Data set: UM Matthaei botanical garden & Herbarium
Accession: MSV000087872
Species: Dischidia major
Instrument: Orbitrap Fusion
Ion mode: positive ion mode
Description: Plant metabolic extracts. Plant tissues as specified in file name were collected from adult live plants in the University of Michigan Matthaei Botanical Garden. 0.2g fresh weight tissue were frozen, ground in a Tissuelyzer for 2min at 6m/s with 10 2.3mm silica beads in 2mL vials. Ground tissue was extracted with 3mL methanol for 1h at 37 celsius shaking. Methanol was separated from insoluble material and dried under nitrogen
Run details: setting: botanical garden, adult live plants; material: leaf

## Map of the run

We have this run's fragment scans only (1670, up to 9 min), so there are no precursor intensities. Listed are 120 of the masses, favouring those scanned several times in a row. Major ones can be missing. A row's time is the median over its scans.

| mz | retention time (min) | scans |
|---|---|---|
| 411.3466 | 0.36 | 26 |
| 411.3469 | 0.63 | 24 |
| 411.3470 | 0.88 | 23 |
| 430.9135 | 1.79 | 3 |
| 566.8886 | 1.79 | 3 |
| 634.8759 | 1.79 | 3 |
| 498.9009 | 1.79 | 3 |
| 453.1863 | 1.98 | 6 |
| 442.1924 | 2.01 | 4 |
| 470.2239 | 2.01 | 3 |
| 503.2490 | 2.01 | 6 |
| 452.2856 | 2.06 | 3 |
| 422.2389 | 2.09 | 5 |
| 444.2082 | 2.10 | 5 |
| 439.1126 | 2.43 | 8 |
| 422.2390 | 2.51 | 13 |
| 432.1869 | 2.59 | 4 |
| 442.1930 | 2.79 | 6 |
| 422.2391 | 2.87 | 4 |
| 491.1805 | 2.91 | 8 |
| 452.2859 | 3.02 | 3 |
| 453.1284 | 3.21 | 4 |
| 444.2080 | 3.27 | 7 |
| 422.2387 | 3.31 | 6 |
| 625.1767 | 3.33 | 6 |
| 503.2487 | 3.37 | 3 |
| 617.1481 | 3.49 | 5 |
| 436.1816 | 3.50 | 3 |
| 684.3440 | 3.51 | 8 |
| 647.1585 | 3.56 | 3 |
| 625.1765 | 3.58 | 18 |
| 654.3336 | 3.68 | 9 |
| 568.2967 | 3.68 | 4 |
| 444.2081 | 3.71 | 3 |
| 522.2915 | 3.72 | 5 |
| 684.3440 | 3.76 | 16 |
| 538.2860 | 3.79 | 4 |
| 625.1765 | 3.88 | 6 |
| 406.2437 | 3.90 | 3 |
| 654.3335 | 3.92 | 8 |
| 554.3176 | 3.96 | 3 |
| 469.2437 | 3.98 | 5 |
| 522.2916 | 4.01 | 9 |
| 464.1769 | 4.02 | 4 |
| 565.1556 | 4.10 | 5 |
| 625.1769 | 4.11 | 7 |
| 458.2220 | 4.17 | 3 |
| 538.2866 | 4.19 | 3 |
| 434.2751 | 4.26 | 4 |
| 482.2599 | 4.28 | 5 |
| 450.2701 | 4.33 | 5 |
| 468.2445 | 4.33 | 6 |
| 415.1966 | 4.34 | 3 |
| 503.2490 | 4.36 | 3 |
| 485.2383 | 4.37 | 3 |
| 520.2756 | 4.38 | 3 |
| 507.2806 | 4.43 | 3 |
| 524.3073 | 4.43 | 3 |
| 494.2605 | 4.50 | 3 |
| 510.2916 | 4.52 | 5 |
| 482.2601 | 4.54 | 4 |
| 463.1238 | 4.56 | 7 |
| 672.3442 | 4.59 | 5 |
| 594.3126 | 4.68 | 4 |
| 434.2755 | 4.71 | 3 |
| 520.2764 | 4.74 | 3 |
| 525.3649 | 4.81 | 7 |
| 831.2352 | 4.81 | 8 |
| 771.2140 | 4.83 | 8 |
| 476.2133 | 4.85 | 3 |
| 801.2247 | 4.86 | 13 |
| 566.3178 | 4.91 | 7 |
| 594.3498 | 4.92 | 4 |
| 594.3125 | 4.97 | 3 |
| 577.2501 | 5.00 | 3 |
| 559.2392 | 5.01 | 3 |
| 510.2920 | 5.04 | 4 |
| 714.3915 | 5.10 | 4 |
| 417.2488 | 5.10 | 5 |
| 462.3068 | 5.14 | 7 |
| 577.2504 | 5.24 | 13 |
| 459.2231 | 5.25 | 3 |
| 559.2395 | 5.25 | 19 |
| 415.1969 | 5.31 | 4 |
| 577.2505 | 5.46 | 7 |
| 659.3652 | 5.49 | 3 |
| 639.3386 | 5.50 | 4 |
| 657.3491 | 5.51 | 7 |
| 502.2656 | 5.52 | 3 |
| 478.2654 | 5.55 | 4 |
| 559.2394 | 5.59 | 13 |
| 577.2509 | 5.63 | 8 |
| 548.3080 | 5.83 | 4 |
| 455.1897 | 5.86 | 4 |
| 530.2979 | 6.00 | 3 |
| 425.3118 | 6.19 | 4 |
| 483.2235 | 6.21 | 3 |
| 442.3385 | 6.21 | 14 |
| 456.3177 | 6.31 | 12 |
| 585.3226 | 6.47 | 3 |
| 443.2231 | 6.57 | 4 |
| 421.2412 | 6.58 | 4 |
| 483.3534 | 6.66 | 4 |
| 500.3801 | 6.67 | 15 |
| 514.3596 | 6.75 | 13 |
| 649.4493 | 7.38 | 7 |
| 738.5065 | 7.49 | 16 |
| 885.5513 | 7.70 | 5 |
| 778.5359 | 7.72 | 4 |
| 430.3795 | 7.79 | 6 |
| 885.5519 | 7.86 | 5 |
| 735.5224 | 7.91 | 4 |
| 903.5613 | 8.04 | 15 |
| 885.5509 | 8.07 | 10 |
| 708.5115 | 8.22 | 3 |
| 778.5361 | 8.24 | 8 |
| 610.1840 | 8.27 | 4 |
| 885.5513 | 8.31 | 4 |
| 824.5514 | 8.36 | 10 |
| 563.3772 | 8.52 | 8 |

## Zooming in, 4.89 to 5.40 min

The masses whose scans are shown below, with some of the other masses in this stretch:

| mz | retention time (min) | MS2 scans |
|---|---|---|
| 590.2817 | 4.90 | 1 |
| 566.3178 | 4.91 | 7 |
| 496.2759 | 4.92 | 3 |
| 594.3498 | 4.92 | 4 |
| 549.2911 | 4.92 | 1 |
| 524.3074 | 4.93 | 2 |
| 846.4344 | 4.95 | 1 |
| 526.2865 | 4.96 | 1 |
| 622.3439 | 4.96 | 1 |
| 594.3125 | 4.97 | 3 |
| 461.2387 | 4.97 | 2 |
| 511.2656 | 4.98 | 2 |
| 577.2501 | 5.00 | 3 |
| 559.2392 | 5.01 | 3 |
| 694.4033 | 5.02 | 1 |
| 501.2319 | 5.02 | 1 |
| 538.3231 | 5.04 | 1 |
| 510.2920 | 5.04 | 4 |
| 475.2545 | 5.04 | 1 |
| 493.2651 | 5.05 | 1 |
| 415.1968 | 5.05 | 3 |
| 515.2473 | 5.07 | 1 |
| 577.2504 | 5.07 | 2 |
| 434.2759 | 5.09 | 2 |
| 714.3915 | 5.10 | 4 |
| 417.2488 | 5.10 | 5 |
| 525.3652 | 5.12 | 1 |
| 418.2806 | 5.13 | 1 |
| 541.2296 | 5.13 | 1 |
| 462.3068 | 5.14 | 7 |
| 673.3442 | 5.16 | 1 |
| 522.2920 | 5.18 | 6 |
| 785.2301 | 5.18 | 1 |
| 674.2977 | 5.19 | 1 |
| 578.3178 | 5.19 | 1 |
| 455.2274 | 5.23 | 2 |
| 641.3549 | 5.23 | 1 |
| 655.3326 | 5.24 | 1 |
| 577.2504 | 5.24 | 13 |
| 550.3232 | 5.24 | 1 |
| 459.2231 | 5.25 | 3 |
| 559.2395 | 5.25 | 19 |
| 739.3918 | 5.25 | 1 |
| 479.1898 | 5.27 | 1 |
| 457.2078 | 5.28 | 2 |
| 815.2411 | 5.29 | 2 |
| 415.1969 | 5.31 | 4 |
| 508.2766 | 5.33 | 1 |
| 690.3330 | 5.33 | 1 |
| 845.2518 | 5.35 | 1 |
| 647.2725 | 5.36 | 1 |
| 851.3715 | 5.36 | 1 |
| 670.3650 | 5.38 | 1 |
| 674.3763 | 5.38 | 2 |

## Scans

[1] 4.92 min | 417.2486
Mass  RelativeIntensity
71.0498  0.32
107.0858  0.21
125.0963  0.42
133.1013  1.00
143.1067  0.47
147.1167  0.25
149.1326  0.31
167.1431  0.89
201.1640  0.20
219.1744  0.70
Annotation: Ion C21H37O8+, likely [M+H]+ of C21H36O8; structure open. (p = 0.80).
Peak formulas, by exact mass: 71.0498: C4H7O+; 107.0858: C8H11+; 125.0963: C8H13O+; 133.1013: C10H13+; 143.1067: C8H15O2+; 147.1167: C11H15+; 149.1326: C11H17+; 167.1431: C11H19O+; 201.1640: C15H21+; 219.1744: C15H23O+

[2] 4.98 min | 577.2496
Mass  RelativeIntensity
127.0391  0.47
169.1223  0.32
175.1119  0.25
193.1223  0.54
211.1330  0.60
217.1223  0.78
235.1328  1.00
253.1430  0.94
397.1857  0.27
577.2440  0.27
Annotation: Tentative composition C26H41O14+. (p = 0.82).
Peak formulas, by exact mass: 169.1223: C10H17O2+; 175.1119: C12H15O+; 193.1223: C12H17O2+; 211.1330: C12H19O3+; 217.1223: C14H17O2+; 235.1328: C14H19O3+; 253.1430: C14H21O4+; 397.1857: C20H29O8+; 577.2440: C26H41O14+ precursor

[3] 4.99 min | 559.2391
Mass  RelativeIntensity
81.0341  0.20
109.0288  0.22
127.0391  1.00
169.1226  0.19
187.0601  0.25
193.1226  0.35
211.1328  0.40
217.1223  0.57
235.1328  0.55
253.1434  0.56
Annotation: Ion formula C26H39O13+; adduct and structure open. (p = 0.99).
Peak formulas, by exact mass: 81.0341: C5H5O+; 109.0288: C6H5O2+; 169.1226: C10H17O2+; 187.0601: C8H11O5+; 193.1226: C12H17O2+; 211.1328: C12H19O3+; 217.1223: C14H17O2+; 235.1328: C14H19O3+; 253.1434: C14H21O4+

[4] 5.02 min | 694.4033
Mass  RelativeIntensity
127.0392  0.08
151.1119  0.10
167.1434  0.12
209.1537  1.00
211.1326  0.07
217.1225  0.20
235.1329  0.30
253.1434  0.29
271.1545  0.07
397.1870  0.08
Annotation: Low-mass fragments fit 167.1434 C11H19O+, 151.1119 C10H15O+.

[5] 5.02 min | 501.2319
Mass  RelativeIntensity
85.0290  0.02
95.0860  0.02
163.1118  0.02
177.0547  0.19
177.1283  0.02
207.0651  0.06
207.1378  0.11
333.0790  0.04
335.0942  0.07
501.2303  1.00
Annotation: Low-mass fragments fit 95.0860 C7H11+, 85.0290 C4H5O2+. Candidate ion formulas, none certain: C22H38NaO11+, score 0.13.

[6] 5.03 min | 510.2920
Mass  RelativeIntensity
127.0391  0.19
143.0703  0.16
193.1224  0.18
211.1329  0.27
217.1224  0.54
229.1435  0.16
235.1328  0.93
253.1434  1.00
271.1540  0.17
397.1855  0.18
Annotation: Tentative composition C23H44NO11+. A better scan would help confirm this. (p = 0.64).
Peak formulas, by exact mass: 143.0703: C7H11O3+; 193.1224: C12H17O2+; 211.1329: C12H19O3+; 217.1224: C14H17O2+; 229.1435: C12H21O4+; 235.1328: C14H19O3+; 253.1434: C14H21O4+; 271.1540: C14H23O5+; 397.1855: C20H29O8+

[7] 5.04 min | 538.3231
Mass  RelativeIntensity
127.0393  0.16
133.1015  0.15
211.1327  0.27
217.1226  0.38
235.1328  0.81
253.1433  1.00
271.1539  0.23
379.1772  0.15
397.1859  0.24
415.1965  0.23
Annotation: Ion C25H48NO11+, likely [M+NH4]+ of C25H44O11; structure open. A better scan would help confirm this. (p = 0.87).
Peak formulas, by exact mass: 133.1015: C10H13+; 211.1327: C12H19O3+; 217.1226: C14H17O2+; 235.1328: C14H19O3+; 253.1433: C14H21O4+; 271.1539: C14H23O5+

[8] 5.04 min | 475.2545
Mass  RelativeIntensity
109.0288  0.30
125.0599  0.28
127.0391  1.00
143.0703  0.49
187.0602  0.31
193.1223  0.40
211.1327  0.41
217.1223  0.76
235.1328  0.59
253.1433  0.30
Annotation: Candidate ion formulas, none certain: C23H39O10+, score 0.85. Assuming C23H39O10+: fragment formulas: 253.1433 C14H21O4+, 235.1328 C14H19O3+, 217.1223 C14H17O2+, 211.1327 C12H19O3+, 193.1223 C12H17O2+, 187.0602 C8H11O5+, 143.0703 C7H11O3+, 125.0599 C7H9O2+, 109.0288 C6H5O2+.

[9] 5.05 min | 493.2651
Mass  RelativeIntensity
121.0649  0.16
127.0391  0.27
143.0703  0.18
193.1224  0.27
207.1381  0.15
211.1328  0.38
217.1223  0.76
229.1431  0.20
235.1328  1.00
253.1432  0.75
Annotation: Tentative composition C24H37N4O7+. This spectrum alone may not be enough to confirm it. (p = 0.62).
Peak formulas, by exact mass: 121.0649: C8H9O+; 143.0703: C7H11O3+; 193.1224: C12H17O2+; 207.1381: C13H19O2+; 211.1328: C12H19O3+; 217.1223: C14H17O2+; 229.1431: C12H21O4+; 235.1328: C14H19O3+; 253.1432: C14H21O4+

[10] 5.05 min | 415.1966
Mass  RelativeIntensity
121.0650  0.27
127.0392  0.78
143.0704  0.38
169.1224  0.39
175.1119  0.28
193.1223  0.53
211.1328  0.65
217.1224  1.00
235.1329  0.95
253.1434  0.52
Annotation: Ion formula C20H31O9+; adduct and structure open. (p = 1.00).
Peak formulas, by exact mass: 121.0650: C8H9O+; 143.0704: C7H11O3+; 169.1224: C10H17O2+; 175.1119: C12H15O+; 193.1223: C12H17O2+; 211.1328: C12H19O3+; 217.1224: C14H17O2+; 235.1329: C14H19O3+; 253.1434: C14H21O4+

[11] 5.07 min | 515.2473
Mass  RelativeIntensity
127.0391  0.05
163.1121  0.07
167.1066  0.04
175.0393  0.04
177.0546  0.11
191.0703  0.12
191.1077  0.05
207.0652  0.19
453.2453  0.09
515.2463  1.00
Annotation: Tentative composition C25H39O11+. A better scan would help confirm this. (p = 0.80).
Peak formulas, by exact mass: 163.1121: C11H15O+; 167.1066: C10H15O2+; 175.0393: C10H7O3+; 177.0546: C10H9O3+; 191.0703: C11H11O3+; 191.1077: C12H15O2+; 207.0652: C11H11O4+; 515.2463: C25H39O11+ precursor

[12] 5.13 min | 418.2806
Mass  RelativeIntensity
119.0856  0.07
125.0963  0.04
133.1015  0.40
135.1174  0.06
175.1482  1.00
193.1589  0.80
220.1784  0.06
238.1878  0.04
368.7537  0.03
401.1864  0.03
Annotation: Tentative composition C21H40NO7+. A better scan would help confirm this. (p = 0.89).
Peak formulas, by exact mass: 119.0856: C9H11+; 133.1015: C10H13+; 135.1174: C10H15+; 175.1482: C13H19+; 193.1589: C13H21O+

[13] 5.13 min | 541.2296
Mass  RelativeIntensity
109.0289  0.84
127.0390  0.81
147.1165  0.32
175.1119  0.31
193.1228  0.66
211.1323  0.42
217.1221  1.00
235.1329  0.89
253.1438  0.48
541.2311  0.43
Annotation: Tentative composition C26H37O12+. (p = 0.55).
Peak formulas, by exact mass: 109.0289: C6H5O2+; 147.1165: C11H15+; 175.1119: C12H15O+; 193.1228: C12H17O2+; 211.1323: C12H19O3+; 217.1221: C14H17O2+; 235.1329: C14H19O3+; 253.1438: C14H21O4+; 541.2311: C26H37O12+ precursor

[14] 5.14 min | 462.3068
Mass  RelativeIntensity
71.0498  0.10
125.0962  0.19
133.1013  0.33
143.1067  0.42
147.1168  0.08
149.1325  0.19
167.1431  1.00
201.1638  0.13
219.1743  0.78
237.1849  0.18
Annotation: Ion C23H44NO8+, likely [M+NH4]+ of C23H40O8; structure open. (p = 0.81).
Peak formulas, by exact mass: 71.0498: C4H7O+; 125.0962: C8H13O+; 133.1013: C10H13+; 143.1067: C8H15O2+; 147.1168: C11H15+; 149.1325: C11H17+; 167.1431: C11H19O+; 201.1638: C15H21+; 219.1743: C15H23O+; 237.1849: C15H25O2+

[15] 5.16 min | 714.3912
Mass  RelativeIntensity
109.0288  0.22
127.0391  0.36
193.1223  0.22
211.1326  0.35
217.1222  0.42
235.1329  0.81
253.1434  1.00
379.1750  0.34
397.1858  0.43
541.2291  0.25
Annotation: Ion C32H60NO16+, likely [M+NH4]+ of C32H56O16; structure open. A better scan would help confirm this. (p = 0.72).
Peak formulas, by exact mass: 109.0288: C6H5O2+; 193.1223: C12H17O2+; 211.1326: C12H19O3+; 217.1222: C14H17O2+; 235.1329: C14H19O3+; 253.1434: C14H21O4+; 379.1750: C20H27O7+

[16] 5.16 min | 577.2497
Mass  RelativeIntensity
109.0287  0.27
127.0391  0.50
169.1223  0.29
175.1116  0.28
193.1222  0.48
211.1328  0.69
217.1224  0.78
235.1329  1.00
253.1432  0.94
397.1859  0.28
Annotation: Tentative composition C26H41O14+. (p = 0.82).
Peak formulas, by exact mass: 109.0287: C6H5O2+; 169.1223: C10H17O2+; 175.1116: C12H15O+; 193.1222: C12H17O2+; 211.1328: C12H19O3+; 217.1224: C14H17O2+; 235.1329: C14H19O3+; 253.1432: C14H21O4+; 397.1859: C20H29O8+

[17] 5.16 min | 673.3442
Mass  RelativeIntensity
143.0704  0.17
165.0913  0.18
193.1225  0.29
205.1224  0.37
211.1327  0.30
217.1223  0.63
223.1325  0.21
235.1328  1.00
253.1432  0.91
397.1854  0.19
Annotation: Candidate ion formulas, none certain: C33H53O14+, score 0.65. Top candidate: [M+H]+ of C33H52O14. Assuming C33H53O14+: peaks explained: 397.1854 C20H29O8+, 253.1432 C14H21O4+, 235.1328 C14H19O3+, 223.1325 C13H19O3+, 217.1223 C14H17O2+, 211.1327 C12H19O3+, 205.1224 C13H17O2+, 193.1225 C12H17O2+, 165.0913 C10H13O2+, 143.0704 C7H11O3+.

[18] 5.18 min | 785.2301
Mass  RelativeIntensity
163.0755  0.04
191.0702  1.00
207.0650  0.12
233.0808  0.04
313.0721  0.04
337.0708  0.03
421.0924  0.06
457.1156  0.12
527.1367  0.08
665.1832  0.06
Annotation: Tentative composition C38H41O18+. (p = 0.81).
Peak formulas, by exact mass: 191.0702: C11H11O3+; 207.0650: C11H11O4+; 233.0808: C13H13O4+; 421.0924: C23H17O8+; 457.1156: C23H21O10+; 527.1367: C30H23O9+

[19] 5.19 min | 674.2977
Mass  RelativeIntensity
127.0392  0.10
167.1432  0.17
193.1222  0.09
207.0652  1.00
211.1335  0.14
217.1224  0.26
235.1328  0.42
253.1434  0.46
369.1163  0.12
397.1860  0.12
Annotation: Low-mass fragments fit 167.1432 C11H19O+. Candidate ion formulas, none certain: C38H44NO10+, score 0.15.

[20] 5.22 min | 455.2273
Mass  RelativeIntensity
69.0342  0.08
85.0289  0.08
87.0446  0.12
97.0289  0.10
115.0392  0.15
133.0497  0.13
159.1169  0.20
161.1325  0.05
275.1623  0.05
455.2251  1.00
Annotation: Candidate ion formulas, none certain: C23H35O9+, score 0.85. Top candidate: [M+H]+ of C23H34O9. Assuming C23H35O9+: peaks explained: 161.1325 C12H17+, 159.1169 C12H15+, 133.0497 C5H9O4+, 115.0392 C5H7O3+, 97.0289 C5H5O2+, 87.0446 C4H7O2+, 85.0289 C4H5O2+, 69.0342 C4H5O+.

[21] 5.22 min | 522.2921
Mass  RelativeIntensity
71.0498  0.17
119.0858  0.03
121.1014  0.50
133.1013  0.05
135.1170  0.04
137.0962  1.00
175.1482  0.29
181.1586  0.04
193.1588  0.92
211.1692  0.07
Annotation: Ion C24H44NO11+, likely [M+NH4]+ of C24H40O11; structure open. (p = 0.97).
Peak formulas, by exact mass: 71.0498: C4H7O+; 121.1014: C9H13+; 133.1013: C10H13+; 137.0962: C9H13O+; 175.1482: C13H19+; 193.1588: C13H21O+; 211.1692: C13H23O2+

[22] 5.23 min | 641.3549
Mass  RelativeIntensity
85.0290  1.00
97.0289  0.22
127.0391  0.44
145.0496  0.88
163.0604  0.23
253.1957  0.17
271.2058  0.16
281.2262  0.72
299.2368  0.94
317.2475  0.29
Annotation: Ion C33H53O12+, likely [M+H]+ of C33H52O12; structure open. (p = 0.94). Likely class: Steroids and steroid derivatives.
Peak formulas, by exact mass: 85.0290: C4H5O2+; 97.0289: C5H5O2+; 145.0496: C6H9O4+; 163.0604: C6H11O5+; 253.1957: C19H25+; 271.2058: C19H27O+; 281.2262: C21H29+; 299.2368: C21H31O+; 317.2475: C21H33O2+

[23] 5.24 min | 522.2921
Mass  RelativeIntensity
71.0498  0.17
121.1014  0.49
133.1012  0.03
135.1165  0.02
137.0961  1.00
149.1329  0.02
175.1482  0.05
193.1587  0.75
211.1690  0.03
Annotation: Ion C24H44NO11+, likely [M+NH4]+ of C24H40O11; structure open. (p = 0.97).
Peak formulas, by exact mass: 71.0498: C4H7O+; 121.1014: C9H13+; 137.0961: C9H13O+; 175.1482: C13H19+; 193.1587: C13H21O+

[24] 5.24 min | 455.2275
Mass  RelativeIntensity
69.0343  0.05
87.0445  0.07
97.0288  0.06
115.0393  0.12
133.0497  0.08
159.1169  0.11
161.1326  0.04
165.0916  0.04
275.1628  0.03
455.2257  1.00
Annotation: Tentative composition C23H35O9+. This ion alone may not settle the call. (p = 0.73).
Peak formulas, by exact mass: 69.0343: C4H5O+; 87.0445: C4H7O2+; 97.0288: C5H5O2+; 115.0393: C5H7O3+; 133.0497: C5H9O4+; 159.1169: C12H15+; 161.1326: C12H17+; 165.0916: C10H13O2+; 455.2257: C23H35O9+ precursor

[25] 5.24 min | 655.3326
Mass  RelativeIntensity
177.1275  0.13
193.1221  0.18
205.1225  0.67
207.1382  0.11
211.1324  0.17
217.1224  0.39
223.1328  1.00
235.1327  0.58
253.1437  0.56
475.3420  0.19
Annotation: Candidate ion formulas, none certain: C33H51O13+, score 0.88. Top candidate: [M+H]+ of C33H50O13. Assuming C33H51O13+: assigned ions: 475.3420 C29H47O5+, 253.1437 C14H21O4+, 235.1327 C14H19O3+, 223.1328 C13H19O3+, 217.1224 C14H17O2+, 211.1324 C12H19O3+, 207.1382 C13H19O2+, 205.1225 C13H17O2+, 193.1221 C12H17O2+, 177.1275 C12H17O+.

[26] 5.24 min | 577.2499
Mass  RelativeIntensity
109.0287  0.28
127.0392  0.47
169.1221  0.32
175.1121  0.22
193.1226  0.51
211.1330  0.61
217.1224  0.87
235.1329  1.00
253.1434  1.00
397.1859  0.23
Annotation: Tentative composition C26H41O14+. (p = 0.82).
Peak formulas, by exact mass: 109.0287: C6H5O2+; 169.1221: C10H17O2+; 175.1121: C12H15O+; 193.1226: C12H17O2+; 211.1330: C12H19O3+; 217.1224: C14H17O2+; 235.1329: C14H19O3+; 253.1434: C14H21O4+; 397.1859: C20H29O8+

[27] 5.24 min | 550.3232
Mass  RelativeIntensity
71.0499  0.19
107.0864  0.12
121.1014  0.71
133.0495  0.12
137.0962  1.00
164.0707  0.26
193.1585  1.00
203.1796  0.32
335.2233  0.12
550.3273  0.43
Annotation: Tentative composition C26H48NO11+. A better scan would help confirm this. (p = 0.73).
Peak formulas, by exact mass: 71.0499: C4H7O+; 107.0864: C8H11+; 121.1014: C9H13+; 133.0495: C5H9O4+; 137.0962: C9H13O+; 164.0707: C9H10NO2+; 193.1585: C13H21O+; 203.1796: C15H23+; 550.3273: C26H48NO11+ precursor

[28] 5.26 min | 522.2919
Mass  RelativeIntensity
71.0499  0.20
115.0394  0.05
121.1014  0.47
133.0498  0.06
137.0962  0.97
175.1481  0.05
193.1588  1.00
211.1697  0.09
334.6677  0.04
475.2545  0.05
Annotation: Ion C24H44NO11+, likely [M+NH4]+ of C24H40O11; structure open. (p = 0.97).
Peak formulas, by exact mass: 71.0499: C4H7O+; 115.0394: C5H7O3+; 121.1014: C9H13+; 133.0498: C5H9O4+; 137.0962: C9H13O+; 175.1481: C13H19+; 193.1588: C13H21O+; 211.1697: C13H23O2+; 475.2545: C23H39O10+ (loss of CH5NO)

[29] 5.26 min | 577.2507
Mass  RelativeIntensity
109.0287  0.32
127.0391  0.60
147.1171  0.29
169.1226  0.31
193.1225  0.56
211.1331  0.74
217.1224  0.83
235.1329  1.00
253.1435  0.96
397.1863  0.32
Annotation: Tentative composition C26H41O14+. (p = 0.82).
Peak formulas, by exact mass: 109.0287: C6H5O2+; 147.1171: C11H15+; 169.1226: C10H17O2+; 193.1225: C12H17O2+; 211.1331: C12H19O3+; 217.1224: C14H17O2+; 235.1329: C14H19O3+; 253.1435: C14H21O4+; 397.1863: C20H29O8+

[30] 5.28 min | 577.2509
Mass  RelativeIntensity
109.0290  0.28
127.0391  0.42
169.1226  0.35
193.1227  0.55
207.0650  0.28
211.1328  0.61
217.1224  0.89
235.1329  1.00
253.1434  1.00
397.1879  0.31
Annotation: Tentative composition C26H41O14+. (p = 0.82).
Peak formulas, by exact mass: 109.0290: C6H5O2+; 169.1226: C10H17O2+; 193.1227: C12H17O2+; 207.0650: C11H11O4+; 211.1328: C12H19O3+; 217.1224: C14H17O2+; 235.1329: C14H19O3+; 253.1434: C14H21O4+; 397.1879: C20H29O8+

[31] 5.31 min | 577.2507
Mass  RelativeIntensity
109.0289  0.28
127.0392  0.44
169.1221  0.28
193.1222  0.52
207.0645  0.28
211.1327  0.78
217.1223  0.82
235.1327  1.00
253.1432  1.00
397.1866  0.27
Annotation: Tentative composition C26H41O14+. (p = 0.82).
Peak formulas, by exact mass: 109.0289: C6H5O2+; 169.1221: C10H17O2+; 193.1222: C12H17O2+; 207.0645: C11H11O4+; 211.1327: C12H19O3+; 217.1223: C14H17O2+; 235.1327: C14H19O3+; 253.1432: C14H21O4+; 397.1866: C20H29O8+

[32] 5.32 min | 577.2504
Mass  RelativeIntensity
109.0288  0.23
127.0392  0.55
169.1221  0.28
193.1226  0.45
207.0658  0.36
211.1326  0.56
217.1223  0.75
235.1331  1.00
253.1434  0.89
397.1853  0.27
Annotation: Tentative composition C26H41O14+. (p = 0.82).
Peak formulas, by exact mass: 109.0288: C6H5O2+; 169.1221: C10H17O2+; 193.1226: C12H17O2+; 207.0658: C11H11O4+; 211.1326: C12H19O3+; 217.1223: C14H17O2+; 235.1331: C14H19O3+; 253.1434: C14H21O4+; 397.1853: C20H29O8+

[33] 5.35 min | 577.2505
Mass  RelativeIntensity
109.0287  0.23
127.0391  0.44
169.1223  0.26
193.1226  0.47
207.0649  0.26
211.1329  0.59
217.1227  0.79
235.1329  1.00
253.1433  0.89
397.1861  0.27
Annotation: Tentative composition C26H41O14+. (p = 0.82).
Peak formulas, by exact mass: 109.0287: C6H5O2+; 169.1223: C10H17O2+; 193.1226: C12H17O2+; 207.0649: C11H11O4+; 211.1329: C12H19O3+; 217.1227: C14H17O2+; 235.1329: C14H19O3+; 253.1433: C14H21O4+; 397.1861: C20H29O8+

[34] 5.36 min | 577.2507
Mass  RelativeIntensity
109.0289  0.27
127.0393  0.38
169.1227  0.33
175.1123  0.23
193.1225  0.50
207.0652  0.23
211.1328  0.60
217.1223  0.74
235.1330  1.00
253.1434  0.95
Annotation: Tentative composition C26H41O14+. (p = 0.82).
Peak formulas, by exact mass: 109.0289: C6H5O2+; 169.1227: C10H17O2+; 175.1123: C12H15O+; 193.1225: C12H17O2+; 207.0652: C11H11O4+; 211.1328: C12H19O3+; 217.1223: C14H17O2+; 235.1330: C14H19O3+; 253.1434: C14H21O4+

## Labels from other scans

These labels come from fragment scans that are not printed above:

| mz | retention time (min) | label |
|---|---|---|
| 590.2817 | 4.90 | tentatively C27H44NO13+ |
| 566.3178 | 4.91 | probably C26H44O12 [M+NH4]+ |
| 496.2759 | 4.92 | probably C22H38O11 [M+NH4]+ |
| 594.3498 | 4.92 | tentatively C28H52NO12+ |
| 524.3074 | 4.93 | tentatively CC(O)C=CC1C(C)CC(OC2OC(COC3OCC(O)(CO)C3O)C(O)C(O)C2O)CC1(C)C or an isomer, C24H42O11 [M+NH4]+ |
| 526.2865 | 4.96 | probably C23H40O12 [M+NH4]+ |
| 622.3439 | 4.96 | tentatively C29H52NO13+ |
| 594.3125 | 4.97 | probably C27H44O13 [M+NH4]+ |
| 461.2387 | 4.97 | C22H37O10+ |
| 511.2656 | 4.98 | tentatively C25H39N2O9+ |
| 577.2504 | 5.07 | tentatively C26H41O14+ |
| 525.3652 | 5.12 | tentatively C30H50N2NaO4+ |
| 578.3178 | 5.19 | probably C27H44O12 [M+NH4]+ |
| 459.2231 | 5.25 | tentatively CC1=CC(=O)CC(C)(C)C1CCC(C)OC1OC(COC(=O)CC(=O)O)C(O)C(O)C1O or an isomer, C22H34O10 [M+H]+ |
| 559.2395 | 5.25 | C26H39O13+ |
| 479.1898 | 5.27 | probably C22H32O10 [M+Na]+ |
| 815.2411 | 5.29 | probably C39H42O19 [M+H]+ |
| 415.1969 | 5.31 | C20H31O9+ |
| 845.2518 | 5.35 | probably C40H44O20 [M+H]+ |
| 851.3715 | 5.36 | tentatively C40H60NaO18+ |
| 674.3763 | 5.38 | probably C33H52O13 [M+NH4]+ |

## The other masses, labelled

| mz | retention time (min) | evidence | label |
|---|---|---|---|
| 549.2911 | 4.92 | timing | probably [M+H]+ of the molecule that gives 566.3178 (C26H44O12) |
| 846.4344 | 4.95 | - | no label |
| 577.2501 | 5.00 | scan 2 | tentatively C26H41O14+ |
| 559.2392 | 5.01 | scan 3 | C26H39O13+ |
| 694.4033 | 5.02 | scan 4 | no label |
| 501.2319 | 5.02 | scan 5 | no label |
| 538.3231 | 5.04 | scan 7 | probably C25H44O11 [M+NH4]+ |
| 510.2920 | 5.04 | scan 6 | tentatively C23H44NO11+ |
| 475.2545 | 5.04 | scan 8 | no label |
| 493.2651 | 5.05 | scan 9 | tentatively C24H37N4O7+ |
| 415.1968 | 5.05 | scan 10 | C20H31O9+ |
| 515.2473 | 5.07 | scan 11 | tentatively C25H39O11+ |
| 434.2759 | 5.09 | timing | probably [M+NH4]+ of the molecule that gives 417.2488 (C21H36O8) |
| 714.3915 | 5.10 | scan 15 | probably C32H56O16 [M+NH4]+ |
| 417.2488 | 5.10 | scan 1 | probably C21H36O8 [M+H]+ |
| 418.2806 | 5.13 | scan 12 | tentatively C21H40NO7+ |
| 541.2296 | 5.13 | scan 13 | tentatively C26H37O12+ |
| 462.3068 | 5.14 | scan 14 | probably C23H40O8 [M+NH4]+ |
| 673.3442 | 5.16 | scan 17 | no label |
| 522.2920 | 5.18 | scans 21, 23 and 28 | probably C24H40O11 [M+NH4]+ |
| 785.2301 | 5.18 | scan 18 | tentatively C38H41O18+ |
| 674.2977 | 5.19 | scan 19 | no label |
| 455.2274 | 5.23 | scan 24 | tentatively C23H35O9+ |
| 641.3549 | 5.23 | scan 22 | probably C33H52O12 [M+H]+ |
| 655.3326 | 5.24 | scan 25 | no label |
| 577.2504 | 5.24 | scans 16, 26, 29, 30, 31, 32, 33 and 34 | tentatively C26H41O14+ |
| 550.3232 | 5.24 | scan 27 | tentatively C26H48NO11+ |
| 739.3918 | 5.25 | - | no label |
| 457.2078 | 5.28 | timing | probably [M+H]+ of the molecule that gives 479.1898 (C22H32O10) |
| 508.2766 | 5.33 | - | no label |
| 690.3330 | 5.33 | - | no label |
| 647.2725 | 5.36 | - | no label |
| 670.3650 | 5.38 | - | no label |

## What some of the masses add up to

- At 4.91 min, 2 masses probably come from one molecule, C26H44O12: 566.3178 [M+NH4]+ and 549.2911 [M+H]+.
- At 5.10 min, 2 masses probably come from one molecule, C21H36O8: 417.2488 [M+H]+ and 434.2759 [M+NH4]+.
- At 5.27 min, 2 masses probably come from one molecule, C22H32O10: 479.1898 [M+Na]+ and 457.2078 [M+H]+.